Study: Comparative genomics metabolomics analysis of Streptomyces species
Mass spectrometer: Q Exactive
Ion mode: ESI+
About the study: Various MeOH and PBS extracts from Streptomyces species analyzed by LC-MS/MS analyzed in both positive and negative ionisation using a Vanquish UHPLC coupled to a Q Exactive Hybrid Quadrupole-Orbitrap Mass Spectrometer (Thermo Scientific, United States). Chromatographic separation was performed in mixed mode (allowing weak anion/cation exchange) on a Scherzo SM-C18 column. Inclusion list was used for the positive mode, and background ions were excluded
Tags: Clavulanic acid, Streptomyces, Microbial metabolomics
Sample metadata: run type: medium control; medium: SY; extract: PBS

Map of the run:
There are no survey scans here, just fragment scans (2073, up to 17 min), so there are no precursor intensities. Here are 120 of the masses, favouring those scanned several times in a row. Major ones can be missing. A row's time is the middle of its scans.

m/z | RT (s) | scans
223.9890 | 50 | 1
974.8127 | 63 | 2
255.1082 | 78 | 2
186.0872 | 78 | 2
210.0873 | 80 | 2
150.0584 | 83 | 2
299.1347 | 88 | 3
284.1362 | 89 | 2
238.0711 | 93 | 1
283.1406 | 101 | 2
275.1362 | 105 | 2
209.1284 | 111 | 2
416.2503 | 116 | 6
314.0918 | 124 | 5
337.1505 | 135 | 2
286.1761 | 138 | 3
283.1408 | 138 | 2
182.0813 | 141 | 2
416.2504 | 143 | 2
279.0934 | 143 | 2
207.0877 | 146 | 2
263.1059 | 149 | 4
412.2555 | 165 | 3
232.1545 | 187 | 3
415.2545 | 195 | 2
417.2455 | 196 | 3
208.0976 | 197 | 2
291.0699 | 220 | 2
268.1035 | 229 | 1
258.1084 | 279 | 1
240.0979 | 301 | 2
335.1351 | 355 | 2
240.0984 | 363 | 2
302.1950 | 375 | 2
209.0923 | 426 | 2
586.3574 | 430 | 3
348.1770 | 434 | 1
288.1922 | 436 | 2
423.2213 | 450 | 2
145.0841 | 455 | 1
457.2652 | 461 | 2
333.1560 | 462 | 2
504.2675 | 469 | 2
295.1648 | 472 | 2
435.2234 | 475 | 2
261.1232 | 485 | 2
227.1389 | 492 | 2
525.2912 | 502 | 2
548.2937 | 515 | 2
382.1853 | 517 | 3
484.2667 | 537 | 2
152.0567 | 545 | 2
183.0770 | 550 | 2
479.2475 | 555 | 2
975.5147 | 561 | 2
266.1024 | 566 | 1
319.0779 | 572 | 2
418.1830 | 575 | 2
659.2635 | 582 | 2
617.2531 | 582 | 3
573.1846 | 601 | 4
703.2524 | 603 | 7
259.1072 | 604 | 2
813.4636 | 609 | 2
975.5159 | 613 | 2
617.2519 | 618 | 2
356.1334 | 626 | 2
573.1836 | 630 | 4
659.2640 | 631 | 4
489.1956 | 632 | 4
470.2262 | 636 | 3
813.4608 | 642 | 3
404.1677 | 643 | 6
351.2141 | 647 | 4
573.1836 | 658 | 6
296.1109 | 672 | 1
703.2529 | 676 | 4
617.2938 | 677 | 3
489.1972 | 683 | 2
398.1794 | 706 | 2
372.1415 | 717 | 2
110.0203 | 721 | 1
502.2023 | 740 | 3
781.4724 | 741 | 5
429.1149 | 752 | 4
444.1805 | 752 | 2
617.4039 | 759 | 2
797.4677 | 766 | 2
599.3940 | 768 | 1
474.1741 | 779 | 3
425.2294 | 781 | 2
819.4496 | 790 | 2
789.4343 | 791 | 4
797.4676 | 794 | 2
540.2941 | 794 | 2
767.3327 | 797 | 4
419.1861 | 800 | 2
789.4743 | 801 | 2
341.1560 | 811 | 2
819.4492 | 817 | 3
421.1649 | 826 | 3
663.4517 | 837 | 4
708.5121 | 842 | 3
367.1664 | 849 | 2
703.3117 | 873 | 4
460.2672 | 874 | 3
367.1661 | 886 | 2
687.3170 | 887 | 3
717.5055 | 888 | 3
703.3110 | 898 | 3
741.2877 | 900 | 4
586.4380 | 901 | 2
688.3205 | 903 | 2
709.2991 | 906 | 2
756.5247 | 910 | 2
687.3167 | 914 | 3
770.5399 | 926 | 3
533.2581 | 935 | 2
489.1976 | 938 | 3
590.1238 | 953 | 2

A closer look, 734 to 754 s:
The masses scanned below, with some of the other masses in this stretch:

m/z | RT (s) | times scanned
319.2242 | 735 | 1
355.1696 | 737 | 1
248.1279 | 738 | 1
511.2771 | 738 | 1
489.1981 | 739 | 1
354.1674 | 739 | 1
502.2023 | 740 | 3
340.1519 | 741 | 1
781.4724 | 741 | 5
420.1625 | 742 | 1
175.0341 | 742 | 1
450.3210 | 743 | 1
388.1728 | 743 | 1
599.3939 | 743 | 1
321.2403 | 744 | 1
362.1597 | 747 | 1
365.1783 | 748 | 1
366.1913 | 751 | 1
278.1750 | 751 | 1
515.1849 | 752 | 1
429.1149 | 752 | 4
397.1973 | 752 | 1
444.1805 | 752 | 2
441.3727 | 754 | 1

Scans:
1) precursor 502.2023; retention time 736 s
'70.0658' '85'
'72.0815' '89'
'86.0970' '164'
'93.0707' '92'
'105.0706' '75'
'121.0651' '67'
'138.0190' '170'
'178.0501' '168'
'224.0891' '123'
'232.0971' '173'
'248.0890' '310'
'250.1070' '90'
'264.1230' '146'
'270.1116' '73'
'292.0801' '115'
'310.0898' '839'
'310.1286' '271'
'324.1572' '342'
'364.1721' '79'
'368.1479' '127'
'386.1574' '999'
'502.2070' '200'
Small ions: 121.0651 C8H9O+, 105.0706 C8H9+, 86.0970 C5H12N+, 72.0815 C4H10N+, 70.0658 C4H8N+. Often a marker: 86.0970 (leucine or isoleucine immonium); isomers are possible. No formula scored well. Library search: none.

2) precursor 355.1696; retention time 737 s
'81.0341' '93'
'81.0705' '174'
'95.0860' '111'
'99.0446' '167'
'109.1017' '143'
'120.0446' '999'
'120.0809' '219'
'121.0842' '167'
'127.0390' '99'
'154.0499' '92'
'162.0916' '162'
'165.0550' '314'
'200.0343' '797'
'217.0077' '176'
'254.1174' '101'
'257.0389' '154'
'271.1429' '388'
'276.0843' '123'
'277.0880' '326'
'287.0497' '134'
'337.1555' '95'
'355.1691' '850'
Small ions: 154.0499 C7H8NO3+, 127.0390 C6H7O3+, 120.0809 C8H10N+, 109.1017 C8H13+, 99.0446 C5H7O2+, 95.0860 C7H11+, 81.0705 C6H9+, 81.0341 C5H5O+. Often a marker: 120.0809 (phenylalanine immonium); isomers are possible. No formula scored well. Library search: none.

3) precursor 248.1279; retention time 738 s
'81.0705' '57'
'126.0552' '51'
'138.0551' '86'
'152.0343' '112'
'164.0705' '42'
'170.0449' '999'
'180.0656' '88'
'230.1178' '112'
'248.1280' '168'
The ion is C14H18NO3+. Much of the strong signal is not assigned to this ion.

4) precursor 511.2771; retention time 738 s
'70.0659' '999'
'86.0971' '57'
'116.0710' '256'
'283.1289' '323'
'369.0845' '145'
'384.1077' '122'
Best ion formula, uncertain: C24H39N4O8+. A better scan would help confirm this.
Annotated peaks: 283.1289 C13H19N2O5+ | 116.0710 C5H10NO2+ | 86.0971 C5H12N+ | 70.0659 C4H8N+

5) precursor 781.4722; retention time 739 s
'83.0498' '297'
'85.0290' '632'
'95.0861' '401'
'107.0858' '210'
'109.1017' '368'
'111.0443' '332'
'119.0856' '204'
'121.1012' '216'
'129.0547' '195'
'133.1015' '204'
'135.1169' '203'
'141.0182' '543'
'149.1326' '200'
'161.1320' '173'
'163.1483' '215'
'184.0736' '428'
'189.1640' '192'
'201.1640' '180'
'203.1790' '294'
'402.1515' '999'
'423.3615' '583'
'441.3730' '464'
Small ions: 163.1483 C12H19+, 149.1326 C11H17+, 135.1169 C10H15+, 133.1015 C10H13+, 129.0547 C6H9O3+, 121.1012 C9H13+, 119.0856 C9H11+, 111.0443 C6H7O2+, 109.1017 C8H13+, 107.0858 C8H11+, 95.0861 C7H11+, 85.0290 C4H5O2+, 83.0498 C5H7O+. No formula scored well. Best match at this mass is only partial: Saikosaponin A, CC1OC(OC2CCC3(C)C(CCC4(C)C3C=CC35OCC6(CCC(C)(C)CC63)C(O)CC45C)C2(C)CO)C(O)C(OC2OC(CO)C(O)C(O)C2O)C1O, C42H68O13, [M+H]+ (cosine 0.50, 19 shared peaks). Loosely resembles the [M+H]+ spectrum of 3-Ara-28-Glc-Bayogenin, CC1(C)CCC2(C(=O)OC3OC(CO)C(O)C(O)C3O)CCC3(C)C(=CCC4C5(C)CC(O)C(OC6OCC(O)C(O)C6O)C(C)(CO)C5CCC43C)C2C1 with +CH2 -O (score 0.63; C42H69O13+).

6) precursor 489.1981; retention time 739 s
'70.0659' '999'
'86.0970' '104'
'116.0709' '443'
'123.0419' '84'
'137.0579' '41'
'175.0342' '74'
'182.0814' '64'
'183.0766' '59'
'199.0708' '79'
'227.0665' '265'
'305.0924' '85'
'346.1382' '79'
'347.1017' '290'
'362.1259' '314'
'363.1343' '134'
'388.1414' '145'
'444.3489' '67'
Ion C23H29N4O8+, likely [M+H]+ of C23H28N4O8; structure open.
Annotated peaks: 363.1343 C21H19N2O4+ | 362.1259 C21H18N2O4+• | 347.1017 C17H17NO7+• | 227.0665 C9H11N2O5+ | 199.0708 C8H11N2O4+ | 183.0766 C8H11N2O3+ | 182.0814 C9H12NO3+ | 116.0709 C5H10NO2+ | 86.0970 C5H12N+ | 70.0659 C4H8N+
Possible structures for C23H28N4O8 [M+H]+ (probability): O=C(O)CC(NC(=O)C1CCC(=O)N1)C(=O)NC(Cc1ccccc1)C(=O)N1CCCC1C(=O)O (in silico) (13%) | none of these (87%)

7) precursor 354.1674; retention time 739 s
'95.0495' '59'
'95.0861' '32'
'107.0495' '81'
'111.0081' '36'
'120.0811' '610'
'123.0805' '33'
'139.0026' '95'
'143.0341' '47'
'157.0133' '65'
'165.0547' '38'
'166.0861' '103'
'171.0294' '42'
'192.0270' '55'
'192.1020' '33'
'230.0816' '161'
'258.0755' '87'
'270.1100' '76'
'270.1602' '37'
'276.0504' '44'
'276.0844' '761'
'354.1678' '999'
Best ion formula, uncertain: C19H25NNaO4+.
Annotated peaks: 354.1678 precursor | 270.1100 C14H17NNaO3+ loss of C5H8O | 230.0816 C13H12NO3+ | 192.1020 C11H14NO2+ | 192.0270 C7H7NNaO4+ | 166.0861 C9H12NO2+ | 165.0547 C9H9O3+ | 143.0341 C6H7O4+ | 123.0805 C8H11O+ | 120.0811 C8H10N+ | 111.0081 C5H3O3+ | 107.0495 C7H7O+ | 95.0861 C7H11+ | 95.0495 C6H7O+

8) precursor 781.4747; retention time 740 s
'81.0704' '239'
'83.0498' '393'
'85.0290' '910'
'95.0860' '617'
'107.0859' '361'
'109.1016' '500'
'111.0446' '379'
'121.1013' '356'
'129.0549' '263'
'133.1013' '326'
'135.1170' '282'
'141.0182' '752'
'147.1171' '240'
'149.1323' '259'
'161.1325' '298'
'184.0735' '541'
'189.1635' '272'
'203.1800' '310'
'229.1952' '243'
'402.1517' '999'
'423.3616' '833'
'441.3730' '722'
Small ions: 161.1325 C12H17+, 149.1323 C11H17+, 147.1171 C11H15+, 135.1170 C10H15+, 133.1013 C10H13+, 129.0549 C6H9O3+, 121.1013 C9H13+, 111.0446 C6H7O2+, 109.1016 C8H13+, 107.0859 C8H11+, 95.0860 C7H11+, 85.0290 C4H5O2+, 83.0498 C5H7O+, 81.0704 C6H9+. No formula scored well. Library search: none.

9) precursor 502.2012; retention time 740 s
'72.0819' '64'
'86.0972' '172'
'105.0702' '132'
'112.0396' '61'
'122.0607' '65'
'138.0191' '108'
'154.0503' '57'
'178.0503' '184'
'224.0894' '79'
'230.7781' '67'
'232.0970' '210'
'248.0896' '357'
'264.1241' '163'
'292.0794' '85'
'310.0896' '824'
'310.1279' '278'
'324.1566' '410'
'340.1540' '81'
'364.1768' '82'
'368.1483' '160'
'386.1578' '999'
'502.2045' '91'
Small ions: 154.0503 C7H8NO3+, 122.0607 C7H8NO+, 112.0396 C5H6NO2+, 105.0702 C8H9+, 86.0972 C5H12N+. Often a marker: 86.0972 (leucine or isoleucine immonium); isomers are possible. No formula scored well. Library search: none.

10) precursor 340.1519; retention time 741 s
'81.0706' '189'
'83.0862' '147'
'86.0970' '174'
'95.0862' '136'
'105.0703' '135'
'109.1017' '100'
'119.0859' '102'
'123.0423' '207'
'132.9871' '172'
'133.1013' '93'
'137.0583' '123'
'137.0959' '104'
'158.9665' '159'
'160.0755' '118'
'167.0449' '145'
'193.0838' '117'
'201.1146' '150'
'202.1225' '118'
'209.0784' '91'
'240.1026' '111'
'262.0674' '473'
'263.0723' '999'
Best ion formula, uncertain: C18H23NNaO4+. Another ion of the same compound would help confirm this. Much of the strong signal is not assigned to this ion.

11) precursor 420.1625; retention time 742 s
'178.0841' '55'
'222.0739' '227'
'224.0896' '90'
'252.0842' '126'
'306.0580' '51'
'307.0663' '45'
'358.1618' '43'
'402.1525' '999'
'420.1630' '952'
Ion C19H27NNaO8+, likely [M+Na]+ of C19H27NO8; structure open.
Annotated peaks: 420.1630 precursor | 402.1525 C19H25NNaO7+ loss of H2O | 358.1618 C18H25NNaO5+ loss of CH2O3 | 306.0580 C12H13NNaO7+ | 252.0842 C10H15NNaO5+ | 224.0896 C9H15NNaO4+ | 222.0739 C9H13NNaO4+ | 178.0841 C8H13NNaO2+

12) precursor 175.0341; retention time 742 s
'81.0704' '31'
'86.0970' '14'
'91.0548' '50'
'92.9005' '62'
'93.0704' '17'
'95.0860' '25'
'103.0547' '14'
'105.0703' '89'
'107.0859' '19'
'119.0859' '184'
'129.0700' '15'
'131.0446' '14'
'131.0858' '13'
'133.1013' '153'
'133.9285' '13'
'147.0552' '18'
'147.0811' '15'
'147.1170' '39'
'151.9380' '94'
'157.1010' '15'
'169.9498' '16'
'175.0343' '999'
No formula scored well. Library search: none.

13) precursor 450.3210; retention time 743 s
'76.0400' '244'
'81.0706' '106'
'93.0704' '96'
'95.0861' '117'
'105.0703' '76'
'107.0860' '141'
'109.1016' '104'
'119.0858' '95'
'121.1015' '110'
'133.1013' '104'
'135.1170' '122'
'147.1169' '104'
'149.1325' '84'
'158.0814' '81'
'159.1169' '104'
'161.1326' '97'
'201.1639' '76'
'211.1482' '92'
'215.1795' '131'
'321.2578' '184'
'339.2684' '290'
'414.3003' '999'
Glycoursodeoxycholic acid, CC(CCC(=O)NCC(=O)O)C1CCC2C3C(O)CC4CC(O)CCC4(C)C3CCC12C or a close isomer (C26H43NO5, [M+H]+). Class: Steroids and steroid derivatives.
Annotated peaks: 414.3003 C26H40NO3+ loss of 2 H2O | 339.2684 C24H35O+ | 321.2578 C24H33+ | 215.1795 C16H23+ | 211.1482 C16H19+ | 201.1639 C15H21+ | 161.1326 C12H17+ | 159.1169 C12H15+ | 158.0814 C7H12NO3+ | 149.1325 C11H17+ | 147.1169 C11H15+ | 135.1170 C10H15+ | 133.1013 C10H13+ | 121.1015 C9H13+ | 119.0858 C9H11+ | 109.1016 C8H13+ | 107.0860 C8H11+ | 105.0703 C8H9+ | 95.0861 C7H11+ | 93.0704 C7H9+ | 81.0706 C6H9+ | 76.0400 C2H6NO2+

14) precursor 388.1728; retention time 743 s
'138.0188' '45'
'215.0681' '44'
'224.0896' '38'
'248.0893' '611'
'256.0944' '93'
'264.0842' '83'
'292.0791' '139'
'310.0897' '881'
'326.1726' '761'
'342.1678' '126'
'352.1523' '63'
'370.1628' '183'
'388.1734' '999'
Ion C19H27NNaO6+, likely [M+Na]+ of C19H27NO6; structure open.
Annotated peaks: 388.1734 precursor | 370.1628 C19H25NNaO5+ loss of H2O | 342.1678 C18H25NNaO4+ loss of CH2O2 | 326.1726 C18H25NNaO3+ loss of CH2O3 | 292.0791 C12H15NNaO6+ loss of C7H12 | 264.0842 C11H15NNaO5+ | 256.0944 C13H15NNaO3+ | 248.0893 C11H15NNaO4+ | 224.0896 C9H15NNaO4+ | 215.0681 C11H12NaO3+ | 138.0188 C6H4NO3+
Possible structures for C19H27NO6 [M+Na]+ (probability): Harzianic acid, CCCC=CC=CC(O)=C1C(=O)C(CC(O)(C(=O)O)C(C)C)N(C)C1=O (44%) | CCCC=CC=CC(O)=C1C(=O)NC(CC(O)(C(=O)O)C(C)CC)C1=O (in silico) (3%) | none of these (53%)

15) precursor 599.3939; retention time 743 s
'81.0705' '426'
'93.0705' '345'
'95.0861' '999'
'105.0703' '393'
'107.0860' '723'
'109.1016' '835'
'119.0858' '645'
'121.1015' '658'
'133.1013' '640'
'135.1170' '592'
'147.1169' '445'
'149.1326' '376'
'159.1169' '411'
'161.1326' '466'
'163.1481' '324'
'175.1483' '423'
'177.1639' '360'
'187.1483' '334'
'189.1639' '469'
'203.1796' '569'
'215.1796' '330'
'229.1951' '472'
Tentatively soyasapogenol B 3-O-beta-glucuronide, CC1(C)CC(O)C2(C)CCC3(C)C(=CCC4C5(C)CCC(OC6OC(C(=O)O)C(O)C(O)C6O)C(C)(CO)C5CCC43C)C2C1 or a related isomer (C36H58O9, [M+H-2H2O]+).
Annotated peaks: 229.1951 C17H25+ | 215.1796 C16H23+ | 203.1796 C15H23+ | 189.1639 C14H21+ | 187.1483 C14H19+ | 177.1639 C13H21+ | 175.1483 C13H19+ | 163.1481 C12H19+ | 161.1326 C12H17+ | 159.1169 C12H15+ | 149.1326 C11H17+ | 147.1169 C11H15+ | 135.1170 C10H15+ | 133.1013 C10H13+ | 121.1015 C9H13+ | 119.0858 C9H11+ | 109.1016 C8H13+ | 107.0860 C8H11+ | 105.0703 C8H9+ | 95.0861 C7H11+ | 93.0705 C7H9+ | 81.0705 C6H9+
Possible structures for C36H58O9 [M+H-2H2O]+ (probability): soyasapogenol B 3-O-beta-glucuronide, CC1(C)CC(O)C2(C)CCC3(C)C(=CCC4C5(C)CCC(OC6OC(C(=O)O)C(O)C(O)C6O)C(C)(CO)C5CCC43C)C2C1 (24%) | none of these (76%)

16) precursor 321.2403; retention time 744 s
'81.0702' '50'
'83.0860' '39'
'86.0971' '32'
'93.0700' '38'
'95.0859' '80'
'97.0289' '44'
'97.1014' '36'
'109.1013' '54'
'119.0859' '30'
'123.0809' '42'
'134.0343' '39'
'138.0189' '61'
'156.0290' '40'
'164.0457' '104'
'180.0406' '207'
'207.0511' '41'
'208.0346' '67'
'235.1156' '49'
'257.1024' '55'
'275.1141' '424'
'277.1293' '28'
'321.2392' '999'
Best ion formula, uncertain: C18H34NaO3+. Another ion of the same compound would help confirm this.

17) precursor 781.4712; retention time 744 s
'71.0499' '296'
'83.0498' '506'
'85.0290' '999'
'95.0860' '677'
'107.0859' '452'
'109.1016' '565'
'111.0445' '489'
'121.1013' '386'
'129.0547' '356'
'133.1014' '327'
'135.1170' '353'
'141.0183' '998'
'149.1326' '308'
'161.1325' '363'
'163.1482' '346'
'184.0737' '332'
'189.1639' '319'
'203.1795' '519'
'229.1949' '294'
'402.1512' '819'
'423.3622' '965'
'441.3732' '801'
Small ions: 163.1482 C12H19+, 161.1325 C12H17+, 149.1326 C11H17+, 135.1170 C10H15+, 133.1014 C10H13+, 129.0547 C6H9O3+, 121.1013 C9H13+, 111.0445 C6H7O2+, 109.1016 C8H13+, 107.0859 C8H11+, 95.0860 C7H11+, 85.0290 C4H5O2+, 83.0498 C5H7O+, 71.0499 C4H7O+. No formula scored well. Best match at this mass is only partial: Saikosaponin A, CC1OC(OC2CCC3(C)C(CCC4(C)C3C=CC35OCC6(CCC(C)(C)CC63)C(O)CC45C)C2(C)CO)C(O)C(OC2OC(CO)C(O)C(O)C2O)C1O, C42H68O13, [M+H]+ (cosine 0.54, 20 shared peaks). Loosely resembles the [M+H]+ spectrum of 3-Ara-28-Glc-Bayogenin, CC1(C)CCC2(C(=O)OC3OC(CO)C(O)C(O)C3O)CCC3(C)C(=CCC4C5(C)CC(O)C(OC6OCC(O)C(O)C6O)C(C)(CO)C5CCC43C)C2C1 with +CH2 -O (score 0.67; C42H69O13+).

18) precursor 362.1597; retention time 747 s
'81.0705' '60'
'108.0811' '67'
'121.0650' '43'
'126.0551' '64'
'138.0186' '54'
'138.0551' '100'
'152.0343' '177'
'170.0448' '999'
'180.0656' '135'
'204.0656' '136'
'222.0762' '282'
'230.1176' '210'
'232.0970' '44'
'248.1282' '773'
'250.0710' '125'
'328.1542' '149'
The ion is C19H24NO6+.
Annotated peaks: 250.0710 C12H12NO5+ | 248.1282 C14H18NO3+ | 232.0970 C13H14NO3+ | 230.1176 C14H16NO2+ | 222.0762 C11H12NO4+ | 204.0656 C11H10NO3+ | 180.0656 C9H10NO3+ | 170.0448 C7H8NO4+ | 152.0343 C7H6NO3+ | 138.0551 C7H8NO2+ | 138.0186 C6H4NO3+ | 126.0551 C6H8NO2+ | 121.0650 C8H9O+ | 108.0811 C7H10N+ | 81.0705 C6H9+

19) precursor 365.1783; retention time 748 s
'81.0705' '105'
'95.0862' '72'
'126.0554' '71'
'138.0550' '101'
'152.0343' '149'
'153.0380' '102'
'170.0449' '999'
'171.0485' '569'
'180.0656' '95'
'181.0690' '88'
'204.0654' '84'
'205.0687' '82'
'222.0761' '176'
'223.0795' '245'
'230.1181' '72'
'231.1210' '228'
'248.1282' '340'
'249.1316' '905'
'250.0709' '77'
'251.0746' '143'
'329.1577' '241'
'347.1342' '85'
Best ion formula, uncertain: C19H26NO6+. The selected precursor is its M+1 isotope peak.

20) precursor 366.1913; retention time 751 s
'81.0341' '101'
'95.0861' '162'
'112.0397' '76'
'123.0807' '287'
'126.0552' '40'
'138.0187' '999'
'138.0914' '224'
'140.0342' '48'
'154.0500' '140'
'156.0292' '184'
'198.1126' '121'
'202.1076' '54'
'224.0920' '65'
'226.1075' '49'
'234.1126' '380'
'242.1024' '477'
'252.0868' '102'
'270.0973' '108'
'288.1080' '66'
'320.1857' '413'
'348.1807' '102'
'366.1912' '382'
Ion C19H28NO6+, likely [M+H]+ of C19H27NO6; structure open.
Annotated peaks: 366.1912 precursor | 348.1807 C19H26NO5+ loss of H2O | 320.1857 C18H26NO4+ loss of CH2O2 | 270.0973 C12H16NO6+ loss of C7H12 | 252.0868 C12H14NO5+ | 242.1024 C11H16NO5+ | 234.1126 C13H16NO3+ | 226.1075 C11H16NO4+ | 224.0920 C11H14NO4+ | 202.1076 C9H16NO4+ | 198.1126 C10H16NO3+ | 156.0292 C6H6NO4+ | 154.0500 C7H8NO3+ | 140.0342 C6H6NO3+ | 138.0914 C8H12NO+ | 138.0187 C6H4NO3+ | 126.0552 C6H8NO2+ | 123.0807 C8H11O+ | 112.0397 C5H6NO2+ | 95.0861 C7H11+ | 81.0341 C5H5O+
Possible structures for C19H27NO6 [M+H]+ (probability): Harzianic acid, CCCC=CC=CC(O)=C1C(=O)C(CC(O)(C(=O)O)C(C)C)N(C)C1=O (45%) | none of these (55%)

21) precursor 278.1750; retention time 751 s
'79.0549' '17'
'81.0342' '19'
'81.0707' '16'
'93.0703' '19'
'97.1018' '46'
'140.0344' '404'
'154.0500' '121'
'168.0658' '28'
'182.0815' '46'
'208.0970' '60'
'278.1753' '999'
Ion C16H24NO3+, likely [M+H]+ of C16H23NO3; structure open.
Annotated peaks: 278.1753 precursor | 208.0970 C11H14NO3+ loss of C5H10 | 182.0815 C9H12NO3+ loss of C7H12 | 168.0658 C8H10NO3+ | 154.0500 C7H8NO3+ | 140.0344 C6H6NO3+ | 97.1018 C7H13+ | 93.0703 C7H9+ | 81.0707 C6H9+ | 81.0342 C5H5O+ | 79.0549 C6H7+
Possible structures for C16H23NO3 [M+H]+ (probability): Cordypyridone B, C=CC1(C)CC(C)CC(C)C1c1c(O)ccn(O)c1=O (17%) | CC1CC(C)C2c3c(ccn(O)c3=O)OC(C)C2(C)C1 (16%) | C=CCC1CC(C)CC(C)C1c1c(O)ccn(O)c1=O (12%) | Hypocrellutin A, CC1CC(C)C2c3c(ccn(O)c3=O)OC(C)(C1)C2C (10%) | none of these (45%)

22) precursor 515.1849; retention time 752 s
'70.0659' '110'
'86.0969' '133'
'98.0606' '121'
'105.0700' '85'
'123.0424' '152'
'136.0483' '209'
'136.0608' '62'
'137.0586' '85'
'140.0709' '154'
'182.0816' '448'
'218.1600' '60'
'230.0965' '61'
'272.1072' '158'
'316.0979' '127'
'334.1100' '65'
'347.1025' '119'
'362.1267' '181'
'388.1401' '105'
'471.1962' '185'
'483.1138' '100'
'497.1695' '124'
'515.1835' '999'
Neutral losses: CO2 to 471.1962. Small ions: 140.0709 C7H10NO2+, 105.0700 C8H9+, 98.0606 C5H8NO+, 86.0969 C5H12N+, 70.0659 C4H8N+. Often a marker: 86.0969 (leucine or isoleucine immonium), 70.0659 (proline immonium); isomers are possible. No formula scored well. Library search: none.

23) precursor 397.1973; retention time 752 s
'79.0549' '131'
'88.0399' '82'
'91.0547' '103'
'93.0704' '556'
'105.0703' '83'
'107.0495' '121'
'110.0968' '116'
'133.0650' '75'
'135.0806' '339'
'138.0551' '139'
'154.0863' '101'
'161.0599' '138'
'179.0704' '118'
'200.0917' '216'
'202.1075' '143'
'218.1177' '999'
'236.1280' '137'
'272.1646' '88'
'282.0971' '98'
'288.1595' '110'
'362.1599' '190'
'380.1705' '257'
Ion C19H29N2O7+, likely [M+NH4]+ of C19H25NO7; structure open.
Annotated peaks: 380.1705 C19H26NO7+ loss of NH3 | 362.1599 C19H24NO6+ loss of H2O + NH3 | 288.1595 C17H22NO3+ | 282.0971 C13H16NO6+ | 272.1646 C17H22NO2+ | 236.1280 C13H18NO3+ | 218.1177 C13H16NO2+ | 202.1075 C9H16NO4+ | 200.0917 C9H14NO4+ | 179.0704 C10H11O3+ | 161.0599 C10H9O2+ | 154.0863 C8H12NO2+ | 138.0551 C7H8NO2+ | 135.0806 C9H11O+ | 133.0650 C9H9O+ | 110.0968 C7H12N+ | 107.0495 C7H7O+ | 105.0703 C8H9+ | 93.0704 C7H9+ | 91.0547 C7H7+ | 88.0399 C3H6NO2+ | 79.0549 C6H7+

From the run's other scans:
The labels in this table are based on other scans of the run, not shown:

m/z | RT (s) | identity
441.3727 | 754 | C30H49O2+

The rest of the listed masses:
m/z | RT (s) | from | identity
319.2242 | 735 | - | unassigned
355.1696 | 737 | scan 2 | unassigned
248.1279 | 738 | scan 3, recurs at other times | probably C14H18NO3+ (the spectrum may be mixed) (perhaps background, or a peak's tail)
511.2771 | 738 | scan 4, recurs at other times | tentatively C24H39N4O8+ (perhaps background, or a peak's tail)
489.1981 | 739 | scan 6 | probably C23H28N4O8 [M+H]+
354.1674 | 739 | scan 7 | tentatively C19H25NNaO4+
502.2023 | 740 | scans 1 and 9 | unassigned
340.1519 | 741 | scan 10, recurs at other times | tentatively C18H23NNaO4+ (the spectrum may be mixed) (perhaps background, or a peak's tail)
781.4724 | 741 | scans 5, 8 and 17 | unassigned
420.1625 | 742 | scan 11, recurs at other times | probably C19H27NO8 [M+Na]+ (perhaps background, or a peak's tail)
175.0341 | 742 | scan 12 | unassigned
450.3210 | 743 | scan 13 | Glycoursodeoxycholic acid or an isomer, C26H43NO5 [M+H]+
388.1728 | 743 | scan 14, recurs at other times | probably C19H27NO6 [M+Na]+ (perhaps background, or a peak's tail)
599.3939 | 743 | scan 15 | tentatively soyasapogenol B 3-O-beta-glucuronide or an isomer, C36H58O9 [M+H-2H2O]+
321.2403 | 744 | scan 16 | tentatively C18H34NaO3+
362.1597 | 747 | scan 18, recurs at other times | C19H24NO6+ (perhaps background, or a peak's tail)
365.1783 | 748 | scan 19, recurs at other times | perhaps an isotope peak of C19H26NO6+ (perhaps background, or a peak's tail)
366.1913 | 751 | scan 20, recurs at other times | probably C19H27NO6 [M+H]+ (perhaps background, or a peak's tail)
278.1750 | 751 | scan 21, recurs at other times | probably C16H23NO3 [M+H]+ (perhaps background, or a peak's tail)
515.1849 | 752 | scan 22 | unassigned
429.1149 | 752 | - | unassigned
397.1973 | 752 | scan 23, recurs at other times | probably C19H25NO7 [M+NH4]+ (perhaps background, or a peak's tail)
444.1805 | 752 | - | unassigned